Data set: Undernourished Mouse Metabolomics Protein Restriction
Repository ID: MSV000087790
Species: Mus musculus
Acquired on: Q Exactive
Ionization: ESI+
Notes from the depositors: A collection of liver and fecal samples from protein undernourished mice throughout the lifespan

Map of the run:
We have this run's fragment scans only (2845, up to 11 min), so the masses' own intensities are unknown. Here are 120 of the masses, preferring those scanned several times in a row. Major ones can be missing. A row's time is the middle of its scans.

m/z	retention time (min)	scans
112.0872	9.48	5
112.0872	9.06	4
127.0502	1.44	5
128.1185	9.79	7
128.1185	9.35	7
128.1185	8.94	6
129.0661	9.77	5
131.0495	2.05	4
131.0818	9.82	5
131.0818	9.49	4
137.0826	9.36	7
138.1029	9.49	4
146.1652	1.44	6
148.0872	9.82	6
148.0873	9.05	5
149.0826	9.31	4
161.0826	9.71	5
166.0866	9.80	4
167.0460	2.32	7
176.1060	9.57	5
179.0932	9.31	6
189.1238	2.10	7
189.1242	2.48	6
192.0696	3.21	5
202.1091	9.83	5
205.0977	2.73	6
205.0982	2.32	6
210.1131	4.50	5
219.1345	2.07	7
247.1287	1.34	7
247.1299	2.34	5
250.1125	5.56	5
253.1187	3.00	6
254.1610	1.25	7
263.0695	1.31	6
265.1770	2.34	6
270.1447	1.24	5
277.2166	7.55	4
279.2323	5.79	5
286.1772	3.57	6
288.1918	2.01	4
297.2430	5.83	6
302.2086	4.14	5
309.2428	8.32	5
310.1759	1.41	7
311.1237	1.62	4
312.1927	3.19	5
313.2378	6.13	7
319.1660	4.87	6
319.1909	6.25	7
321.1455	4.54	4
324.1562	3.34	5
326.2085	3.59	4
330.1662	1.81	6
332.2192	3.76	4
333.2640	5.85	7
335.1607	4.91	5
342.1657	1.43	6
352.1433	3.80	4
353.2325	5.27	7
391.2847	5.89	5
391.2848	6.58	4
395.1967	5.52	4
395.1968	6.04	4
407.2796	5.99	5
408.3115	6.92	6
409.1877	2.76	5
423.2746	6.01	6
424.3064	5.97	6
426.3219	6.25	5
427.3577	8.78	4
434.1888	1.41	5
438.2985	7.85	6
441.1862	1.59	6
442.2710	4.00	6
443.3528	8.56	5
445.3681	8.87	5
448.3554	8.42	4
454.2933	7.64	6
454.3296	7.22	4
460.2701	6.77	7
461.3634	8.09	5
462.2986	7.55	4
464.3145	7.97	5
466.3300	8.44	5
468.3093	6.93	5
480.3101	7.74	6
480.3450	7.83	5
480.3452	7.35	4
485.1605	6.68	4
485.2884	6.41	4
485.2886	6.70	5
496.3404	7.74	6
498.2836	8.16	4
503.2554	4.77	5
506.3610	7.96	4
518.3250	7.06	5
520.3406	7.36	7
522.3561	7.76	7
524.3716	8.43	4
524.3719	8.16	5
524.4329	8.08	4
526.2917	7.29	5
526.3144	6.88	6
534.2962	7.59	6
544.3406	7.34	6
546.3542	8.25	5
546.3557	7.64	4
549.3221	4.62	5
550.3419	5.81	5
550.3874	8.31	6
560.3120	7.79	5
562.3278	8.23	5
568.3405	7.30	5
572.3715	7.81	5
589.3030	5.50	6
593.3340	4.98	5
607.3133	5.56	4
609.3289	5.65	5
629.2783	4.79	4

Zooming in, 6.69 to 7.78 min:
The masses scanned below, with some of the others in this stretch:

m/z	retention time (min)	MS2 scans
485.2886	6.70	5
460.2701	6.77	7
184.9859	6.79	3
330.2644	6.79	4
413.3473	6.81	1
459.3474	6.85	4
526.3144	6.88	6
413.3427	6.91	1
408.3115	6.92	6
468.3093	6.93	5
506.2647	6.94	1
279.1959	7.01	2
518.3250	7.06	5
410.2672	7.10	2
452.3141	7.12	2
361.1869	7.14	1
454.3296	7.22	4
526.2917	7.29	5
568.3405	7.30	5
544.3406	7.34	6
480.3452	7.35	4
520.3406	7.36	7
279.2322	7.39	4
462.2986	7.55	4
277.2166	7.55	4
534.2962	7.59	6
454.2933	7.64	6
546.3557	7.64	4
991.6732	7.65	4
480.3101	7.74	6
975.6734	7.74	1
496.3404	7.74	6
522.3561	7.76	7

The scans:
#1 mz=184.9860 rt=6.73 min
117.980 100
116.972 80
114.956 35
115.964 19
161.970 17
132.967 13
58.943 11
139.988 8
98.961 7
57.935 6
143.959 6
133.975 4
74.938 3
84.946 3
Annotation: Reads as inorganic or metal-containing ion.

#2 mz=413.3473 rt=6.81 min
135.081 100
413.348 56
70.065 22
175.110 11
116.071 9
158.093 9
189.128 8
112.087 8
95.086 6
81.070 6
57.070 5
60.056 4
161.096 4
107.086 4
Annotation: Tentatively C16:0 N-Acyl Arginine, CCCCCCCCCCCCCCCC(=O)NC(CCCN=C(N)N)C(=O)O or a related isomer (C22H44N4O3, [M+H]+). Likely class: Carboxylic acids and derivatives.
Ranked candidates for C22H44N4O3 [M+H]+:
- C16:0 N-Acyl Arginine, CCCCCCCCCCCCCCCC(=O)NC(CCCN=C(N)N)C(=O)O (0.22)
- other (0.78)
Fragment ions:
- 413.348 C22H45N4O3+ (precursor)
- 189.128 C13H17O+
- 175.110 C10H13N3+•
- 161.096 C11H13O+
- 158.093 C6H12N3O2+
- 135.081 C9H11O+
- 116.071 C5H10NO2+
- 112.087 C5H10N3+
- 107.086 C8H11+
- 95.086 C7H11+
- 81.070 C6H9+
- 70.065 C4H8N+
- 57.070 C4H9+

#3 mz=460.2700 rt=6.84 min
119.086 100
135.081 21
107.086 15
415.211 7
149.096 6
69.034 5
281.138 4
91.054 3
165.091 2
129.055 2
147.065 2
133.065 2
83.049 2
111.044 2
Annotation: Tentative composition C26H38NO6+. A better scan would help confirm this.
Fragment ions:
- 415.211 C24H31O6+ (C2H7N lost)
- 149.096 C10H13O+
- 135.081 C9H11O+
- 119.086 C9H11+
- 107.086 C8H11+
- 69.034 C4H5O+

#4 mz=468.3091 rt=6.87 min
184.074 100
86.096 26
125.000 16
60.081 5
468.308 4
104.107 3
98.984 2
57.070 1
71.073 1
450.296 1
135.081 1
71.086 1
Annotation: Fragments are those of a lysophosphatidylcholine. Mass fits LPC 14:0, C22H46NO7P, as [M+H]+.
Fragment ions:
- 468.308 C22H47NO7P+ (precursor)
- 184.074 C5H15NO4P+
- 125.000 C2H6O4P+
- 86.096 C5H12N+
- 60.081 C3H10N+

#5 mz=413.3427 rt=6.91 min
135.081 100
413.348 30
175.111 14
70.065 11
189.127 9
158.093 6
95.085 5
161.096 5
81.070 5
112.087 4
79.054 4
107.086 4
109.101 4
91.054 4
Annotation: Small ions: 158.093 C6H12N3O2+, 135.081 C9H11O+, 95.085 C7H11+, 70.065 C4H8N+.

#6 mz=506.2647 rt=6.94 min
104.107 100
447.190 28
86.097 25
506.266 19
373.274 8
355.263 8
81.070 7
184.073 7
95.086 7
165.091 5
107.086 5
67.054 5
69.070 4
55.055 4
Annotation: Elutes with scan 4, and together they fit one molecule, C22H46NO7P, as [M+H]+ there and [M+K]+ here. Tentatively the lipid LPC 14:0 (C22H46NO7P, [M+K]+).
Fragment ions:
- 506.266 C22H46KNO7P+ (precursor)
- 447.190 C19H37KO7P+ (C3H9N lost)
- 165.091 C10H13O2+
- 107.086 C8H11+
- 104.107 C5H14NO+
- 95.086 C7H11+
- 86.097 C5H12N+
- 81.070 C6H9+
- 67.054 C5H7+

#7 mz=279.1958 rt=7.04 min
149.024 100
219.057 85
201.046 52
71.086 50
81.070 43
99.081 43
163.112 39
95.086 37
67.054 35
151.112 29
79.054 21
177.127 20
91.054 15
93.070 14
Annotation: The ion is C17H27O3+.
Fragment ions:
- 177.127 C12H17O+ (C5H10O2 lost)
- 163.112 C11H15O+ (C6H12O2 lost)
- 151.112 C10H15O+ (C7H12O2 lost)
- 99.081 C6H11O+ (C11H16O2 lost)
- 95.086 C7H11+ (C10H16O3 lost)
- 93.070 C7H9+ (C10H18O3 lost)
- 91.054 C7H7+ (C10H20O3 lost)
- 81.070 C6H9+ (C11H18O3 lost)
- 79.054 C6H7+
- 71.086 C5H11+
- 67.054 C5H7+

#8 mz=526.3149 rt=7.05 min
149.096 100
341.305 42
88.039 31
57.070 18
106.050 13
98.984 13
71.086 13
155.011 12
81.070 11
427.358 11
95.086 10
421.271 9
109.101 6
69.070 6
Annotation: Tentatively the lipid LPS 18:0 (C24H48NO9P, [M+H]+).
Fragment ions:
- 421.271 C21H42O6P+ (C3H7NO3 lost)
- 341.305 C21H41O3+ (C3H8NO6P lost)
- 155.011 C3H8O5P+
- 149.096 C10H13O+
- 109.101 C8H13+
- 106.050 C3H8NO3+
- 98.984 H4O4P+
- 95.086 C7H11+
- 88.039 C3H6NO2+
- 81.070 C6H9+
- 71.086 C5H11+
- 69.070 C5H9+
- 57.070 C4H9+

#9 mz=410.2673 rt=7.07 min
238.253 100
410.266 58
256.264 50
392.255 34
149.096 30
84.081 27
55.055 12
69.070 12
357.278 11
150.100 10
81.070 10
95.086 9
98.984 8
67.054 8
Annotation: Likely the lipid LPE O-14:1 (C19H40NO6P, [M+H]+).
Fragment ions:
- 410.266 C19H41NO6P+ (precursor)
- 392.255 C19H39NO5P+ (H2O lost)
- 256.264 C16H34NO+ (C3H7O5P lost)
- 238.253 C16H32N+ (C3H9O6P lost)
- 149.096 C10H13O+
- 98.984 H4O4P+
- 95.086 C7H11+
- 84.081 C5H10N+
- 81.070 C6H9+
- 69.070 C5H9+
- 67.054 C5H7+
- 55.055 C4H7+

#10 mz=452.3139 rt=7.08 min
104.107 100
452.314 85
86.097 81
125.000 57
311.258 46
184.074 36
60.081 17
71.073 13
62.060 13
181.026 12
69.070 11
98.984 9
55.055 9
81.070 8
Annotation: C22H47NO6P+; most likely C22H46NO6P as [M+H]+. No structure assigned. Likely class: Glycerophospholipids.
Fragment ions:
- 452.314 C22H47NO6P+ (precursor)
- 311.258 C19H35O3+
- 184.074 C5H15NO4P+
- 181.026 C5H10O5P+
- 125.000 C2H6O4P+
- 104.107 C5H14NO+
- 98.984 H4O4P+
- 86.097 C5H12N+
- 81.070 C6H9+
- 69.070 C5H9+
- 62.060 C2H8NO+
- 60.081 C3H10N+
- 55.055 C4H7+

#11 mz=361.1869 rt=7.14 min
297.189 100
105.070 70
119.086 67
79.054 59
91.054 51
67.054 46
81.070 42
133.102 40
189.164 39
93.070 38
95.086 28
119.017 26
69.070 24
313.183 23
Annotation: Tentative formulas, best first: C18H33O3S2+ 0.41. Losses from the precursor: CH4S to 313.183. Small ions: 133.102 C10H13+, 119.086 C9H11+, 105.070 C8H9+, 95.086 C7H11+, 93.070 C7H9+, 91.054 C7H7+, 81.070 C6H9+, 79.054 C6H7+, 69.070 C5H9+, 67.054 C5H7+. Often a marker: 91.054 (benzyl or tropylium); isomers are possible.

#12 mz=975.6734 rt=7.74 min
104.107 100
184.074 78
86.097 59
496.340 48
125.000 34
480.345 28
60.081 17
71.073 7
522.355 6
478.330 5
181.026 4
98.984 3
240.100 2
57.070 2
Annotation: Small ions: 104.107 C5H14NO+, 86.097 C5H12N+, 60.081 C3H10N+. Often a marker: 104.107 (choline); isomers are possible.

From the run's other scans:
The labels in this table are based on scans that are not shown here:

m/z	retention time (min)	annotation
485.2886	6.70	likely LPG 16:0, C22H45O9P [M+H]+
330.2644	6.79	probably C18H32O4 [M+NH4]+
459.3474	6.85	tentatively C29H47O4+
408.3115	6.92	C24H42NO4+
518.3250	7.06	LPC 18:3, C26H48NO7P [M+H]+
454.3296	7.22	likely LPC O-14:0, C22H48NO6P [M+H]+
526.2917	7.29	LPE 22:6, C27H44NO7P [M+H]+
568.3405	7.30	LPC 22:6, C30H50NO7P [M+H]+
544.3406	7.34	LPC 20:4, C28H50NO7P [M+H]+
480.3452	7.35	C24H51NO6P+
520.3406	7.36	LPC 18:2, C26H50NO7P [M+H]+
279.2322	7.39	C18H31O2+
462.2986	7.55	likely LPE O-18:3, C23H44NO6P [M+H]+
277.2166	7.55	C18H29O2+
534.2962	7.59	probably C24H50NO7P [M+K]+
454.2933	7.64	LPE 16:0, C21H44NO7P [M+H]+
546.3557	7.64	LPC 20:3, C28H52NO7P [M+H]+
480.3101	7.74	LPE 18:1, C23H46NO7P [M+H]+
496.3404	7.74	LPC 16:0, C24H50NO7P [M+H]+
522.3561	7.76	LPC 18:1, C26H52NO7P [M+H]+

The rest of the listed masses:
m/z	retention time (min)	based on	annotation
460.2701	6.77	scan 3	tentatively C26H38NO6+
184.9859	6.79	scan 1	probably an inorganic or metal-containing ion
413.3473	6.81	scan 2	tentatively C16:0 N-Acyl Arginine or an isomer, C22H44N4O3 [M+H]+
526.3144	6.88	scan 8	tentatively LPS 18:0, C24H48NO9P [M+H]+
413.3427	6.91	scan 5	unknown
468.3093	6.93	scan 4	LPC 14:0, C22H46NO7P [M+H]+
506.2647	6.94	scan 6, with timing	probably [M+K]+ of the molecule that gives 468.3093 (LPC 14:0)
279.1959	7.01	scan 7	C17H27O3+
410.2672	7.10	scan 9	likely LPE O-14:1, C19H40NO6P [M+H]+
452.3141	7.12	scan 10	probably C22H46NO6P [M+H]+
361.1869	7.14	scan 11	unknown
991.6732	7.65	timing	probably [2M+H]+ of the molecule that gives 534.2962 (C24H50NO7P)
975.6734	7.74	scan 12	unknown

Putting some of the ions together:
- At 6.93 min, 2 masses probably come from one molecule, LPC 14:0 (C22H46NO7P): 468.3093 [M+H]+ and 506.2647 [M+K]+.
- At 7.59 min, 2 masses probably come from one molecule, C24H50NO7P: 534.2962 [M+K]+ and 991.6732 [2M+H]+.